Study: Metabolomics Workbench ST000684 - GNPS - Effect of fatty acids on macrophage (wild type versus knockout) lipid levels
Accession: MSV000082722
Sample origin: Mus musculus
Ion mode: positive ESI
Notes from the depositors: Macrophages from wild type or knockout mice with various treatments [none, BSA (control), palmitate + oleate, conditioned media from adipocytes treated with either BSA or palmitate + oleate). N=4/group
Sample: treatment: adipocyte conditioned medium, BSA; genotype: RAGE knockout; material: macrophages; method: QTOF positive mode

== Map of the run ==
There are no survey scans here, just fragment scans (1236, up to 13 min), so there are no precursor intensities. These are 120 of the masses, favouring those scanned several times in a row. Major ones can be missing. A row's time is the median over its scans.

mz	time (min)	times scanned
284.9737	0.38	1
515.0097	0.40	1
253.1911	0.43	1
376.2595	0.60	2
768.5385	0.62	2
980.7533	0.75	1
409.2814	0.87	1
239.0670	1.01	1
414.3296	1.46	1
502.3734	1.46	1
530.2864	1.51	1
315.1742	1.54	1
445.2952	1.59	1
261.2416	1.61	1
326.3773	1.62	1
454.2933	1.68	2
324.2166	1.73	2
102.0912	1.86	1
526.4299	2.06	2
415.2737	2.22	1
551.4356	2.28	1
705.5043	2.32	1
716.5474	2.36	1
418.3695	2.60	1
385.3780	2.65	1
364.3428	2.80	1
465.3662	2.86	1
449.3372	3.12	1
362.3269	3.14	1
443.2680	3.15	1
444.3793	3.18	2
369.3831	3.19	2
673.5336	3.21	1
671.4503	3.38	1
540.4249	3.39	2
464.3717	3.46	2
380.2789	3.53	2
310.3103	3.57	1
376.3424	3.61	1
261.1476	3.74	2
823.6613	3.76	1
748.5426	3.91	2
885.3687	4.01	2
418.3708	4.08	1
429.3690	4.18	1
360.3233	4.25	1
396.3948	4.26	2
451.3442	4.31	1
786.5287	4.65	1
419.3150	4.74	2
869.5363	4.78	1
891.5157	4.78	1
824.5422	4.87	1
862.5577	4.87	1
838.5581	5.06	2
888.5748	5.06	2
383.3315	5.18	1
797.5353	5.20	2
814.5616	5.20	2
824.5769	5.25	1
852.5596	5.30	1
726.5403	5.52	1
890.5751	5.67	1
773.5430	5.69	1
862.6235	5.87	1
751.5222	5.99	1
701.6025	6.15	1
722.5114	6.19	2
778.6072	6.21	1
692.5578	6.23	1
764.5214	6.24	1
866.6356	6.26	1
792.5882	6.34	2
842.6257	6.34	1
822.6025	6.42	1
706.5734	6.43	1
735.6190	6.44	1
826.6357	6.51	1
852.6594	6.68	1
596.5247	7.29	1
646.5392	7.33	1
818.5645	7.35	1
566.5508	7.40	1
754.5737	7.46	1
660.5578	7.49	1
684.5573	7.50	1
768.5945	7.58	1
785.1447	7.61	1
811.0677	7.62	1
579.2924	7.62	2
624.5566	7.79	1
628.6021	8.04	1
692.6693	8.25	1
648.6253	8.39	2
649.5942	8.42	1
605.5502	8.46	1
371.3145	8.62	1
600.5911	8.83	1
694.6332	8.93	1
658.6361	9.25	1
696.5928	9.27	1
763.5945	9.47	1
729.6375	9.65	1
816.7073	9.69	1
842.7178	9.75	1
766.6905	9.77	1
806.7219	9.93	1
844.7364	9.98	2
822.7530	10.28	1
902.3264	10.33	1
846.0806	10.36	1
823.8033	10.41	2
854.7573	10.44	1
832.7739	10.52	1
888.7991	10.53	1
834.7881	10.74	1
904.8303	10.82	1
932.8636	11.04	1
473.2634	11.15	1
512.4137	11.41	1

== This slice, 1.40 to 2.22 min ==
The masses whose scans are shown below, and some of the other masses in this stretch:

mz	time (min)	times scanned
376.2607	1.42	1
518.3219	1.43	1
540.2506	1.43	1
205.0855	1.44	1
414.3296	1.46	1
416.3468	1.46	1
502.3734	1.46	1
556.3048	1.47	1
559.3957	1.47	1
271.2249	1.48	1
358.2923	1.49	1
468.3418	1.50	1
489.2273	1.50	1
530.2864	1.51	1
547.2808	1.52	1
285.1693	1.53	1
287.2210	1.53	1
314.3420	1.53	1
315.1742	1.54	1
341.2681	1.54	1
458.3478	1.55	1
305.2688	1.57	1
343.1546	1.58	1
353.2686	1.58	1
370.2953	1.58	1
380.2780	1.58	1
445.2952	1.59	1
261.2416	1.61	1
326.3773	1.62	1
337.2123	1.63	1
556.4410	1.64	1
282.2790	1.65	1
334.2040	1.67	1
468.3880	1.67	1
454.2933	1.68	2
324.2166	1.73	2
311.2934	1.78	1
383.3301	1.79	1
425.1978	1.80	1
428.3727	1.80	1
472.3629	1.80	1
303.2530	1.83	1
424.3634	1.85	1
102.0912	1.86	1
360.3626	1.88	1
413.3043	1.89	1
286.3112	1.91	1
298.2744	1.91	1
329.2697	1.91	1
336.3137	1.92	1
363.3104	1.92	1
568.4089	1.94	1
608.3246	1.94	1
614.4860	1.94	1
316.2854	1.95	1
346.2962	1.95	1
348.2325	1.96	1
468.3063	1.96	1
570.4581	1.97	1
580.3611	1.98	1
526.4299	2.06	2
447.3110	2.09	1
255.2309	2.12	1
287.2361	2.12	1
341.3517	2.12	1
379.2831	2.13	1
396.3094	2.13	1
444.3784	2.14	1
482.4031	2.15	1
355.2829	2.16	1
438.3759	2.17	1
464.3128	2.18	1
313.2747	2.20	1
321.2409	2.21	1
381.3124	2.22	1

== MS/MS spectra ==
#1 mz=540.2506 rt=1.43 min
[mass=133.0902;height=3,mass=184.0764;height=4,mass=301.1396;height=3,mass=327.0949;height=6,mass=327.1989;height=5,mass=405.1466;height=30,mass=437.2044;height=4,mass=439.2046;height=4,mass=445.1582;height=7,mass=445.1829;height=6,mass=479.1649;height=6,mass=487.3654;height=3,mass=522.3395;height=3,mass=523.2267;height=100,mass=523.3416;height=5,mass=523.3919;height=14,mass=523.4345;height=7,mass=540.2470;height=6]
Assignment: Ranked ion formulas (unconfirmed): C29H38N3O5S+, score 0.22; C23H39N3NaO10+, score 0.11.

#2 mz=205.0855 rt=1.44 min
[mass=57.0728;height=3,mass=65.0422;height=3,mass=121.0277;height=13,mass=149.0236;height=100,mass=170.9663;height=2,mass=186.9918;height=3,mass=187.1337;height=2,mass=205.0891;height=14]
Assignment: Ion formula C12H13O3+; adduct and structure open. (p = 1.00). Likely class: Benzene and substituted derivatives.
Peak formulas, by exact mass:
- m/z 149.0236 C8H5O3+ (C4H8 lost)
- m/z 121.0277 C7H5O2+ (C5H8O lost)

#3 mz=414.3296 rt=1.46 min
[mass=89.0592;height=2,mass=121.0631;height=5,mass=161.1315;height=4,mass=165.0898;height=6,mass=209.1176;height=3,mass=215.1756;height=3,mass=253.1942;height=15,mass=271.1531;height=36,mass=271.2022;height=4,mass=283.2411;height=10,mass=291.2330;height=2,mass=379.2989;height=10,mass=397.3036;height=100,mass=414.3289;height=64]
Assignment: Precursor loses NH3 to 397.3036. Ranked ion formulas (unconfirmed): C22H44N3O4+, score 0.72. The first would be C22H43N3O4 as [M+H]+. Under C22H44N3O4+: assigned ions: 397.3036 C22H41N2O4+, 283.2411 C21H31+, 271.2022 C14H27N2O3+, 253.1942 C19H25+, 165.0898 C10H13O2+.

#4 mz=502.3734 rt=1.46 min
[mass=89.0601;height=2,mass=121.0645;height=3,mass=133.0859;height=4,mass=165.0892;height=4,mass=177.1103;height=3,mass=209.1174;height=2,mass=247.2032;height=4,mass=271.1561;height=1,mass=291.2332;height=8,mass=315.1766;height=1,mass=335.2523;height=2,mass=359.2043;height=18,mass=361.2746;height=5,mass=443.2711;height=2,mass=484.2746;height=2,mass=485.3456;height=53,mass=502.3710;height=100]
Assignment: Likely formula C27H48O7 ([M+NH4]+, ion C27H52NO7+). (p = 0.90). Likely class: Benzene and substituted derivatives.
Peak formulas, by exact mass:
- m/z 502.3710 C27H52NO7+ precursor
- m/z 485.3456 C27H49O7+ (NH3 lost)
- m/z 359.2043 C18H31O7+ (C9H21N lost)
- m/z 121.0645 C8H9O+
Candidates for C27H48O7 [M+NH4]+, with the chance of each:
- 13% CCCCCCC(C)(C)c1ccc(OCCOCCOCCOCCOCCOCCO)cc1
- 12% CCCCCCCCCc1ccc(OCCOCCOCCOCCOCCOCCO)cc1
- 75% not listed

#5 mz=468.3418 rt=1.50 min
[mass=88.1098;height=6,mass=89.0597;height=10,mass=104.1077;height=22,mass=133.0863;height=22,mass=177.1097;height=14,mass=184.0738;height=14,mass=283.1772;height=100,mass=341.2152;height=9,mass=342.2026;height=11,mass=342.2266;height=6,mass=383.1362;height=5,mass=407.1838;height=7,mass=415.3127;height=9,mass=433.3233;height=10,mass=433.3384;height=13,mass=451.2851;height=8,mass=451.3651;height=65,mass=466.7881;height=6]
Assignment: Small ions: 133.0863 C6H13O3+, 104.1077 C5H14NO+, 89.0597 C4H9O2+.

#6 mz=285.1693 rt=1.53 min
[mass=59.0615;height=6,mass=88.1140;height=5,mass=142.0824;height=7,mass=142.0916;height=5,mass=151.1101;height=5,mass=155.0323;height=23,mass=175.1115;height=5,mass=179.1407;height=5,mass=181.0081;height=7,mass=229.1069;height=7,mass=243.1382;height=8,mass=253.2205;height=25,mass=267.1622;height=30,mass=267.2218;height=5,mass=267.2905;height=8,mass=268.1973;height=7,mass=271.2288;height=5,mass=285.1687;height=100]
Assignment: Ion formula probably C15H25O5+.

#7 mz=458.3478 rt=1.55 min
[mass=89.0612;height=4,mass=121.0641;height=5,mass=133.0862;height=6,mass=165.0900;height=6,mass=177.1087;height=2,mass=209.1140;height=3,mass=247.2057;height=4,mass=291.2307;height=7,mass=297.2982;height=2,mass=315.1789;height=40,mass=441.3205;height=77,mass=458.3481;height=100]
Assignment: Likely formula C25H44O6 ([M+NH4]+, ion C25H48NO6+). (p = 0.99). Likely class: Benzene and substituted derivatives.
Peak formulas, by exact mass:
- m/z 458.3481 C25H48NO6+ precursor
- m/z 441.3205 C25H45O6+ (NH3 lost)
- m/z 315.1789 C16H27O6+ (C9H21N lost)
- m/z 247.2057 C17H27O+
- m/z 165.0900 C10H13O2+
- m/z 121.0641 C8H9O+
Candidates for C25H44O6 [M+NH4]+, with the chance of each:
- 50% CCCCCCC(C)(C)c1ccc(OCCOCCOCCOCCOCCO)cc1
- 6% CCCCCCCCCc1ccc(OCCOCCOCCOCCOCCO)cc1
- 4% CCC(C)CCC(CC)c1ccc(OCCOCCOCCOCCOCCO)cc1
- 4% CCCCCC(C)(CC)c1ccc(OCCOCCOCCOCCOCCO)cc1
- 36% not listed

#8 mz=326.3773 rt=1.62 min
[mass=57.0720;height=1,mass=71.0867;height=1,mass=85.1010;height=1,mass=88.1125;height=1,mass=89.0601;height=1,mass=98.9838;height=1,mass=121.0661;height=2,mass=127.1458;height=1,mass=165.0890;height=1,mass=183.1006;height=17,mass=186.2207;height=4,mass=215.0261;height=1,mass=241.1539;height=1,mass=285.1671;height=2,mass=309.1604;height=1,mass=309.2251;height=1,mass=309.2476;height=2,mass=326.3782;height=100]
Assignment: Ion formula probably C22H48N+.

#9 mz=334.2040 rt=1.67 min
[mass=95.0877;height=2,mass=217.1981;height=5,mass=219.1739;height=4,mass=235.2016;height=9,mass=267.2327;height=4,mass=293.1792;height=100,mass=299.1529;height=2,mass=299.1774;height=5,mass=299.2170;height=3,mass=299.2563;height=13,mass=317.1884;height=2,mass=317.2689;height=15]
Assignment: Ranked ion formulas (unconfirmed): C16H32NO4S+, score 0.20.

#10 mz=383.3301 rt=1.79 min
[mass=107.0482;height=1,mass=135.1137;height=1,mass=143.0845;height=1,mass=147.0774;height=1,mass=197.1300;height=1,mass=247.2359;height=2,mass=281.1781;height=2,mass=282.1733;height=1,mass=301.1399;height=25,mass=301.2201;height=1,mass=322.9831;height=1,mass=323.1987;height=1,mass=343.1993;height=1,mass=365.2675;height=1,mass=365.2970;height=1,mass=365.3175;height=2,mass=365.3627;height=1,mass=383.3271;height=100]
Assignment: Ion formula probably C27H43O+. The call may need more than this one scan.

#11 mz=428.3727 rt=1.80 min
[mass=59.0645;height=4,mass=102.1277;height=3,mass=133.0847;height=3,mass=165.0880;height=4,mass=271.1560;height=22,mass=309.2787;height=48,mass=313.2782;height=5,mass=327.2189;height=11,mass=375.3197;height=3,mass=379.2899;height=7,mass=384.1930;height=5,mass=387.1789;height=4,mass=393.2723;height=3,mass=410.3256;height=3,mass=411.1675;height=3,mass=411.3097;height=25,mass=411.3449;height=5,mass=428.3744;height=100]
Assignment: Ion formula C25H50NO4+; adduct and structure open.

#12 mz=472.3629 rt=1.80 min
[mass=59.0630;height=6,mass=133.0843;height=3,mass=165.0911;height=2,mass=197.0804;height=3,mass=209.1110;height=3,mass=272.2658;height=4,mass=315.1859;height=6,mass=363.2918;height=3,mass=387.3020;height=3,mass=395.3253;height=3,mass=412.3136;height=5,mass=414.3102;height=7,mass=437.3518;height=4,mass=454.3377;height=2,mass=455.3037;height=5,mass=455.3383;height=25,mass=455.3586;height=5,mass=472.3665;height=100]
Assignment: Unassigned.

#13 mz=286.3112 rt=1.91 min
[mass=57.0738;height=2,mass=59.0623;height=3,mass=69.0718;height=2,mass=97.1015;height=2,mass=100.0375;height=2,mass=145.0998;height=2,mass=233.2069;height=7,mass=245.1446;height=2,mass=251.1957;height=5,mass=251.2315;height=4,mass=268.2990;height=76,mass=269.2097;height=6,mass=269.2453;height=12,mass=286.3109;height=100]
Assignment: Likely formula C18H39NO ([M+H]+, ion C18H40NO+). (p = 0.94).
Peak formulas, by exact mass:
- m/z 286.3109 C18H40NO+ precursor
- m/z 268.2990 C18H38N+ (H2O lost)

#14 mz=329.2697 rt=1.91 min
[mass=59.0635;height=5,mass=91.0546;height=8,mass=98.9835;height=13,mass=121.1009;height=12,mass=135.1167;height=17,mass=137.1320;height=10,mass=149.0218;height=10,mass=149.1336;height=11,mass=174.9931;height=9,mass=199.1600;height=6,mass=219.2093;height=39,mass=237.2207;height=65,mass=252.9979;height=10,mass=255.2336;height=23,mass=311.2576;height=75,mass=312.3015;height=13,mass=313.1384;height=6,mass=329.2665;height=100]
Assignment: Likely formula C19H36O4 ([M+H]+, ion C19H37O4+). (p = 0.95).
Peak formulas, by exact mass:
- m/z 329.2665 C19H37O4+ precursor
- m/z 311.2576 C19H35O3+ (H2O lost)
- m/z 237.2207 C16H29O+ (C3H8O3 lost)
- m/z 219.2093 C16H27+
- m/z 137.1320 C10H17+ (C9H20O4 lost)
- m/z 135.1167 C10H15+
- m/z 121.1009 C9H13+
- m/z 91.0546 C7H7+

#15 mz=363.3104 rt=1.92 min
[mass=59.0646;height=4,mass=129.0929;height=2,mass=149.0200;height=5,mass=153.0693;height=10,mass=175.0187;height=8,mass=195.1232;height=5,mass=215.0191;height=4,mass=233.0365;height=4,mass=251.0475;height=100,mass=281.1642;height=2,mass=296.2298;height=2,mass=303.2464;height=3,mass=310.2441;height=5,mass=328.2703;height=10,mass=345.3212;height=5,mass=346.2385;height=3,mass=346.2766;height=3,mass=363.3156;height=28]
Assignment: Ion formula probably C20H43O5+. A better scan would help confirm this.

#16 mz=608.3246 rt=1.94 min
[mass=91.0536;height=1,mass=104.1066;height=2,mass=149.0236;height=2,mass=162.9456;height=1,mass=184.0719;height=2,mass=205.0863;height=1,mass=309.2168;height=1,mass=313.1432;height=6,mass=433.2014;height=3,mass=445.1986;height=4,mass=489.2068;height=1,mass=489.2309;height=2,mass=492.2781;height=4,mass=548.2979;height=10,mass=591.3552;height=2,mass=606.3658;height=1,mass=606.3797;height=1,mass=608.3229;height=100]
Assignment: Small ions: 104.1066 C5H14NO+, 91.0536 C7H7+.

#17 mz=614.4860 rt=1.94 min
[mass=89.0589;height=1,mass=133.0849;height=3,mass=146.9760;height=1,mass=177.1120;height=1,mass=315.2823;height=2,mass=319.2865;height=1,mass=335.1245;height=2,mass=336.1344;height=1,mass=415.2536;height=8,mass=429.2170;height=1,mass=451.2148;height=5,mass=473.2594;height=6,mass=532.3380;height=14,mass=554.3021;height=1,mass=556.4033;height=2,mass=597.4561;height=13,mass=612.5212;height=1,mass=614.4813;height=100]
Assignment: Likely formula C31H64O10 ([M+NH4]+, ion C31H68NO10+).

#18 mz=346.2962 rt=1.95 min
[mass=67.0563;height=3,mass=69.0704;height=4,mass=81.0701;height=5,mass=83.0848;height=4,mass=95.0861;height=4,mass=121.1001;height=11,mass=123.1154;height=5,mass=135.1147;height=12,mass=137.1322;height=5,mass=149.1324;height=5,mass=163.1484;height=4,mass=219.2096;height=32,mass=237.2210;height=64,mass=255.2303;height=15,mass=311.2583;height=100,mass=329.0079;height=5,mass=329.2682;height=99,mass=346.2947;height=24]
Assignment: Comes out with scan 14, and together they fit one molecule, C19H36O4, as [M+H]+ there and [M+NH4]+ here. So this ion is probably C19H40NO4+.
Peak formulas, by exact mass:
- m/z 346.2947 C19H40NO4+ precursor
- m/z 329.2682 C19H37O4+ (NH3 lost)
- m/z 311.2583 C19H35O3+ (H2O + NH3 lost)
- m/z 255.2303 C16H31O2+ (C3H9NO2 lost)
- m/z 237.2210 C16H29O+
- m/z 219.2096 C16H27+
- m/z 163.1484 C12H19+
- m/z 149.1324 C11H17+
- m/z 137.1322 C10H17+
- m/z 121.1001 C9H13+
- m/z 95.0861 C7H11+
- m/z 83.0848 C6H11+
- m/z 81.0701 C6H9+

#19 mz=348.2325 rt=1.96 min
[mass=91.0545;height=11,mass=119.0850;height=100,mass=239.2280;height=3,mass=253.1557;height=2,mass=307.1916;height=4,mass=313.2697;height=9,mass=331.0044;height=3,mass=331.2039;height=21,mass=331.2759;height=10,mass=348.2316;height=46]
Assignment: Likely formula C24H26O ([M+NH4]+, ion C24H30NO+). (p = 0.88).
Peak formulas, by exact mass:
- m/z 348.2316 C24H30NO+ precursor
- m/z 331.2039 C24H27O+ (NH3 lost)
- m/z 119.0850 C9H11+
- m/z 91.0545 C7H7+
Candidates for C24H26O [M+NH4]+, with the chance of each:
- 18% 2,4-Bis(1-methyl-1-phenylethyl)phenol, CC(C)(c1ccccc1)c1ccc(O)c(C(C)(C)c2ccccc2)c1
- 3% 3,5-bis(2-phenylpropan-2-yl)phenol, CC(C)(c1ccccc1)c1cc(O)cc(C(C)(C)c2ccccc2)c1
- 79% not listed

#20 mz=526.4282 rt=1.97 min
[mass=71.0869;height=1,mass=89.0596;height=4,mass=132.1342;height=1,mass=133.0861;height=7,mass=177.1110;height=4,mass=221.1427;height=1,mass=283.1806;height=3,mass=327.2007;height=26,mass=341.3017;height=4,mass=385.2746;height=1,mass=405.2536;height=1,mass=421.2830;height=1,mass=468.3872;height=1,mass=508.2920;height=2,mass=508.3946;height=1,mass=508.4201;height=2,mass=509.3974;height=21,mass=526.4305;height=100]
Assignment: Likely formula C27H56O8 ([M+NH4]+, ion C27H60NO8+). A better scan would help confirm this. (p = 0.81).
Peak formulas, by exact mass:
- m/z 526.4305 C27H60NO8+ precursor
- m/z 508.4201 C27H58NO7+ (H2O lost)
- m/z 327.2007 C14H31O8+ (C13H29N lost)

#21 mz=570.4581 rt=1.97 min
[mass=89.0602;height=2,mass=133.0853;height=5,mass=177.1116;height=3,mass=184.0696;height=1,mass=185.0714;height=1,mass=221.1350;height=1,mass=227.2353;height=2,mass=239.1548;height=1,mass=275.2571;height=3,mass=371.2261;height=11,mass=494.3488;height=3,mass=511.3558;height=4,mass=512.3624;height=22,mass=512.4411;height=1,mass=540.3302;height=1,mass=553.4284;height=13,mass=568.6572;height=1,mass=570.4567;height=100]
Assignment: Likely formula C29H60O9 ([M+NH4]+, ion C29H64NO9+). (p = 0.73).
Peak formulas, by exact mass:
- m/z 570.4567 C29H64NO9+ precursor
- m/z 553.4284 C29H61O9+ (NH3 lost)
- m/z 371.2261 C16H35O9+ (C13H29N lost)
- m/z 275.2571 C16H35O3+
- m/z 227.2353 C15H31O+
- m/z 177.1116 C8H17O4+
- m/z 133.0853 C6H13O3+
- m/z 89.0602 C4H9O2+
Candidates for C29H60O9 [M+NH4]+, with the chance of each:
- 27% CCCCCCCCCCCC(C)OCCOCCOCCOCCOCCOCCOCCOCCO
- 14% CCCCCCCCCCCCCOCCOCCOCCOCCOCCOCCOCCOCCO
- 5% CC(C)CCCCCCCCCCOCCOCCOCCOCCOCCOCCOCCOCCO
- 54% not listed

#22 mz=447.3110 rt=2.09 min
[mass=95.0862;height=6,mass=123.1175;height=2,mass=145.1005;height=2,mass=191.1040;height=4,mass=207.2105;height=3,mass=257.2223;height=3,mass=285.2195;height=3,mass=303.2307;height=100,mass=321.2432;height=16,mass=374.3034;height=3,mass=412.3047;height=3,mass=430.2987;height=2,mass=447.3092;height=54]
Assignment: Tentatively CC(C)CCCC(C)C1CCC2C(=CC(=O)OC3(C)CCC(O)CC3=O)C(=O)CCC21C (C27H42O5, [M+H]+). (p = 0.68).
Peak formulas, by exact mass:
- m/z 447.3092 C27H43O5+ precursor
- m/z 321.2432 C20H33O3+ (C7H10O2 lost)
- m/z 303.2307 C20H31O2+ (C7H12O3 lost)
- m/z 95.0862 C7H11+
Candidates for C27H42O5 [M+H]+, with the chance of each:
- 68% CC(C)CCCC(C)C1CCC2C(=CC(=O)OC3(C)CCC(O)CC3=O)C(=O)CCC21C
- 32% not listed

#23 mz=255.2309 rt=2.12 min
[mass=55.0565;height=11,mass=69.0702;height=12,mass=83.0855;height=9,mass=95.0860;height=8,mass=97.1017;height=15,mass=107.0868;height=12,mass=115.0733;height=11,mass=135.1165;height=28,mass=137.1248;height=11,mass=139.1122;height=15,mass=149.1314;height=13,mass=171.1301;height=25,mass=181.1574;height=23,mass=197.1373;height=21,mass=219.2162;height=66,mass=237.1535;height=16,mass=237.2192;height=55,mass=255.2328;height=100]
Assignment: Ion formula C16H31O2+; adduct and structure open.

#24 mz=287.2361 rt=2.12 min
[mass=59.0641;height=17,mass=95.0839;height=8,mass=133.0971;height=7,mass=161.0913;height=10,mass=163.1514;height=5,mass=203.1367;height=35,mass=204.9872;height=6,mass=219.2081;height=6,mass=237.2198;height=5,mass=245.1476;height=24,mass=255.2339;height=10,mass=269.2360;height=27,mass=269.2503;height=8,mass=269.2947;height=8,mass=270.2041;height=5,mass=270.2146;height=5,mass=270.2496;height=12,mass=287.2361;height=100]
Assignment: Ion formula C20H31O+; adduct and structure open. A better scan would help confirm this.

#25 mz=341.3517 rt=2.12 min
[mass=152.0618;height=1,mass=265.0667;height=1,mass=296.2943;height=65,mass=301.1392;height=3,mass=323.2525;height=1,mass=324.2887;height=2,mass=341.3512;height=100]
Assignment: Likely formula C21H44N2O ([M+H]+, ion C21H45N2O+). A better scan would help confirm this. (p = 0.71).
Peak formulas, by exact mass:
- m/z 341.3512 C21H45N2O+ precursor
- m/z 296.2943 C19H38NO+ (C2H7N lost)
Candidates for C21H44N2O [M+H]+, with the chance of each:
- 29% N-[3-(dimethylamino)propyl]hexadecanamide, CCCCCCCCCCCCCCCC(=O)NCCCN(C)C
- 71% not listed

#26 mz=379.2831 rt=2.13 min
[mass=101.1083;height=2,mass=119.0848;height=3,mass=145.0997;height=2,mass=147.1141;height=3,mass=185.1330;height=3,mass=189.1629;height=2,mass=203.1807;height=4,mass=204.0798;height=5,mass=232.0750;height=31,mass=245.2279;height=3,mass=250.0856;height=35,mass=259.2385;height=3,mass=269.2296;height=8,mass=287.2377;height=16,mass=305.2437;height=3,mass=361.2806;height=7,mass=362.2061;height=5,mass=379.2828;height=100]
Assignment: Ion formula C23H39O4+; adduct and structure open. A better scan would help confirm this.

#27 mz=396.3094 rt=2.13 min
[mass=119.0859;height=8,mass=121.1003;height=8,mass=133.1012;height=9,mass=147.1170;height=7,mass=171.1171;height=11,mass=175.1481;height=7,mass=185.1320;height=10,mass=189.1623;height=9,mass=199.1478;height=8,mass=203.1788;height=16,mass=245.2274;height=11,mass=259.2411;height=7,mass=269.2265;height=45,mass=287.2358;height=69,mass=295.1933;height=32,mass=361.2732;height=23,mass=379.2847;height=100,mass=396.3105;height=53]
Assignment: A weak lead: MG 20:4, C23H38O4, [M+NH4]+. (p = 0.65).
Peak formulas, by exact mass:
- m/z 396.3105 C23H42NO4+ precursor
- m/z 379.2847 C23H39O4+ (NH3 lost)
- m/z 361.2732 C23H37O3+ (H2O + NH3 lost)
- m/z 287.2358 C20H31O+
- m/z 269.2265 C20H29+
- m/z 259.2411 C19H31+ (C4H11NO4 lost)
- m/z 245.2274 C18H29+ (C5H13NO4 lost)
- m/z 203.1788 C15H23+ (C8H19NO4 lost)
- m/z 199.1478 C15H19+
- m/z 189.1623 C14H21+
- m/z 185.1320 C14H17+
- m/z 175.1481 C13H19+
- m/z 171.1171 C13H15+
- m/z 147.1170 C11H15+
- m/z 133.1012 C10H13+
- m/z 121.1003 C9H13+
- m/z 119.0859 C9H11+

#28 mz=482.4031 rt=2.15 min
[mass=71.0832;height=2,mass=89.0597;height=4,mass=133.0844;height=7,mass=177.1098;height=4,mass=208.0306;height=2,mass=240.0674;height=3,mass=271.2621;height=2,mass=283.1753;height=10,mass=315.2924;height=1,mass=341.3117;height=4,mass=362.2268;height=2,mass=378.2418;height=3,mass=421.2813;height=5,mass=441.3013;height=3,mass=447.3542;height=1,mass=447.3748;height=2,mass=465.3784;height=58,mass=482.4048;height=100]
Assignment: Likely formula C25H52O7 ([M+NH4]+, ion C25H56NO7+). (p = 0.85). Likely class: Organooxygen compounds. A better scan would help confirm this.
Peak formulas, by exact mass:
- m/z 482.4048 C25H56NO7+ precursor
- m/z 465.3784 C25H53O7+ (NH3 lost)
- m/z 283.1753 C12H27O7+ (C13H29N lost)
Candidates for C25H52O7 [M+NH4]+, with the chance of each:
- 18% CCCCCCCCCCCCCOCCOCCOCCOCCOCCOCCO
- 8% CCCCCCCCCCCC(C)OCCOCCOCCOCCOCCOCCO (in silico)
- 74% not listed

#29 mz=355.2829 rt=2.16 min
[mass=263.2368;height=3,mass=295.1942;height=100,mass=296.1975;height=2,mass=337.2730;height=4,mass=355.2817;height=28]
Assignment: Ion formula probably C21H39O4+. A better scan would help confirm this. Much of the strong signal is not assigned to this ion.

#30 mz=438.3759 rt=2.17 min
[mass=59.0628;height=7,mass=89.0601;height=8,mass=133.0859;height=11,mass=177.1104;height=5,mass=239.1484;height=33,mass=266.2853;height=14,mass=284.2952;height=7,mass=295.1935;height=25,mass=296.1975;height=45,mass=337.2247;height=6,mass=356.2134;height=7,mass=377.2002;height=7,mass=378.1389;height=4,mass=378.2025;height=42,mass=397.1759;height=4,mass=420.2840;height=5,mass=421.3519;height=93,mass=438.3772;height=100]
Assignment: Likely formula C23H48O6 ([M+NH4]+, ion C23H52NO6+). (p = 0.97). Likely class: Organooxygen compounds.
Peak formulas, by exact mass:
- m/z 438.3772 C23H52NO6+ precursor
- m/z 421.3519 C23H49O6+ (NH3 lost)
- m/z 239.1484 C10H23O6+ (C13H29N lost)

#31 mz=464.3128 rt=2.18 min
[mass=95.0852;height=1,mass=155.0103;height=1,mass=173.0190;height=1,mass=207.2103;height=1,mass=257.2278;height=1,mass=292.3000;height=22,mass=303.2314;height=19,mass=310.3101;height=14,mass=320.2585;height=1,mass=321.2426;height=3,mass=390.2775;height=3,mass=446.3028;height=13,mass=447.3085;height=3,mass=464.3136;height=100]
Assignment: A weak lead: LPE O-18:2, C23H46NO6P, [M+H]+. (p = 0.54).
Peak formulas, by exact mass:
- m/z 464.3136 C23H47NO6P+ precursor
- m/z 446.3028 C23H45NO5P+ (H2O lost)
- m/z 390.2775 C20H41NO4P+ (C3H6O2 lost)
- m/z 321.2426 C20H33O3+
- m/z 320.2585 C20H34NO2+
- m/z 310.3101 C20H40NO+ (C3H7O5P lost)
- m/z 303.2314 C20H31O2+
- m/z 292.3000 C20H38N+ (C3H9O6P lost)
- m/z 95.0852 C7H11+

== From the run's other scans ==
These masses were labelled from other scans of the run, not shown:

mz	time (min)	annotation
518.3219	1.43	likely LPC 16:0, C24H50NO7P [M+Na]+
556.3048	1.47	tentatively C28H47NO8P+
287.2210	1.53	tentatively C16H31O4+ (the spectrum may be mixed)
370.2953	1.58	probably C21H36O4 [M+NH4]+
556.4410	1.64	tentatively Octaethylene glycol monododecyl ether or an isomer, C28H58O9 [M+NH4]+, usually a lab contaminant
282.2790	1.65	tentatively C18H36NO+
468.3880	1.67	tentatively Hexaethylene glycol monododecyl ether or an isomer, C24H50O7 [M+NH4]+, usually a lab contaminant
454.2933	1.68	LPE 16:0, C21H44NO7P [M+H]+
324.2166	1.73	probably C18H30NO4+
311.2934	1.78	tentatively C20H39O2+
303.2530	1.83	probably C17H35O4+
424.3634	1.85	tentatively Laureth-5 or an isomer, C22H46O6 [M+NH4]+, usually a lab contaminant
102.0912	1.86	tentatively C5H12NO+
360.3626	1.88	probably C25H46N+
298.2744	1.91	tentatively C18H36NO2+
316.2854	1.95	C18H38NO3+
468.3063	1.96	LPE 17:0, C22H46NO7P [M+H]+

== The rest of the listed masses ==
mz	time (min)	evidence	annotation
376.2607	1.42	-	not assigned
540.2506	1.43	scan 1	not assigned
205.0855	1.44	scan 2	C12H13O3+
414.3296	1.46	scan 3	not assigned
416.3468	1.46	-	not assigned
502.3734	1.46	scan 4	probably C27H48O7 [M+NH4]+
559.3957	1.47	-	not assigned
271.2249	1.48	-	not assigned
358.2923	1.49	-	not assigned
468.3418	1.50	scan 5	not assigned
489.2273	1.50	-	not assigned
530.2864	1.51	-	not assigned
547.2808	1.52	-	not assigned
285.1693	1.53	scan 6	tentatively C15H25O5+
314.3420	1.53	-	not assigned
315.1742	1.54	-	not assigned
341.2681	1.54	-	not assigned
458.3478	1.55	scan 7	probably C25H44O6 [M+NH4]+
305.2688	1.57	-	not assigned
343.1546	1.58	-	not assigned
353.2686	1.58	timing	probably [M+H]+ of the molecule that gives 370.2953 (C21H36O4)
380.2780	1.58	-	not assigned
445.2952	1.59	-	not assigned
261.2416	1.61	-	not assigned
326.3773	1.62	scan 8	tentatively C22H48N+
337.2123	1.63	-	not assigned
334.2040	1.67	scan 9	not assigned
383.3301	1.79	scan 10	tentatively C27H43O+
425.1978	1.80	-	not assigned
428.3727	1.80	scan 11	probably C25H50NO4+
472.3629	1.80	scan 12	not assigned
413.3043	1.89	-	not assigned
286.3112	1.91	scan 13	probably C18H39NO [M+H]+
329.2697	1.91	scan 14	probably C19H36O4 [M+H]+
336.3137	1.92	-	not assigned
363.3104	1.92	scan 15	tentatively C20H43O5+
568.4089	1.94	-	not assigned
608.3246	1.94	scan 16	not assigned
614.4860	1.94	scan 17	probably C31H64O10 [M+NH4]+, in a PEG-type series, so probably a contaminant
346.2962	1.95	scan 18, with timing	probably [M+NH4]+ of the molecule that gives 329.2697 (C19H36O4)
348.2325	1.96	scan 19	probably C24H26O [M+NH4]+
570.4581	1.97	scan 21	probably C29H60O9 [M+NH4]+, in a PEG-type series, so probably a contaminant
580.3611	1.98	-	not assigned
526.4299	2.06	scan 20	probably C27H56O8 [M+NH4]+, in a PEG-type series, so probably a contaminant
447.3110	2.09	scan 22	tentatively CC(C)CCCC(C)C1CCC2C(=CC(=O)OC3(C)CCC(O)CC3=O)C(=O)CCC21C, C27H42O5 [M+H]+
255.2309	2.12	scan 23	probably C16H31O2+
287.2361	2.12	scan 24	probably C20H31O+
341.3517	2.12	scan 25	probably C21H44N2O [M+H]+
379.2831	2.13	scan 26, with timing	probably [M+H]+ of the molecule that gives 396.3094 (tentatively MG 20:4)
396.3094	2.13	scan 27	tentatively MG 20:4, C23H38O4 [M+NH4]+
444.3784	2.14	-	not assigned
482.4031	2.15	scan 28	probably C25H52O7 [M+NH4]+, in a PEG-type series, so probably a contaminant
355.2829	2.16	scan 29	tentatively C21H39O4+ (the spectrum may be mixed)
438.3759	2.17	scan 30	probably C23H48O6 [M+NH4]+, in a PEG-type series, so probably a contaminant
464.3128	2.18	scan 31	tentatively LPE O-18:2, C23H46NO6P [M+H]+
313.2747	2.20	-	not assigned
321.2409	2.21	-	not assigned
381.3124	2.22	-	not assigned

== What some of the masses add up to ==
- At 1.58 min, 2 masses probably come from one molecule, C21H36O4: 370.2953 [M+NH4]+ and 353.2686 [M+H]+.
- At 1.91 min, 2 masses probably come from one molecule, C19H36O4: 329.2697 [M+H]+ and 346.2962 [M+NH4]+.
- At 2.13 min, 2 masses probably come from one molecule, tentatively MG 20:4 (C23H38O4): 396.3094 [M+NH4]+ and 379.2831 [M+H]+.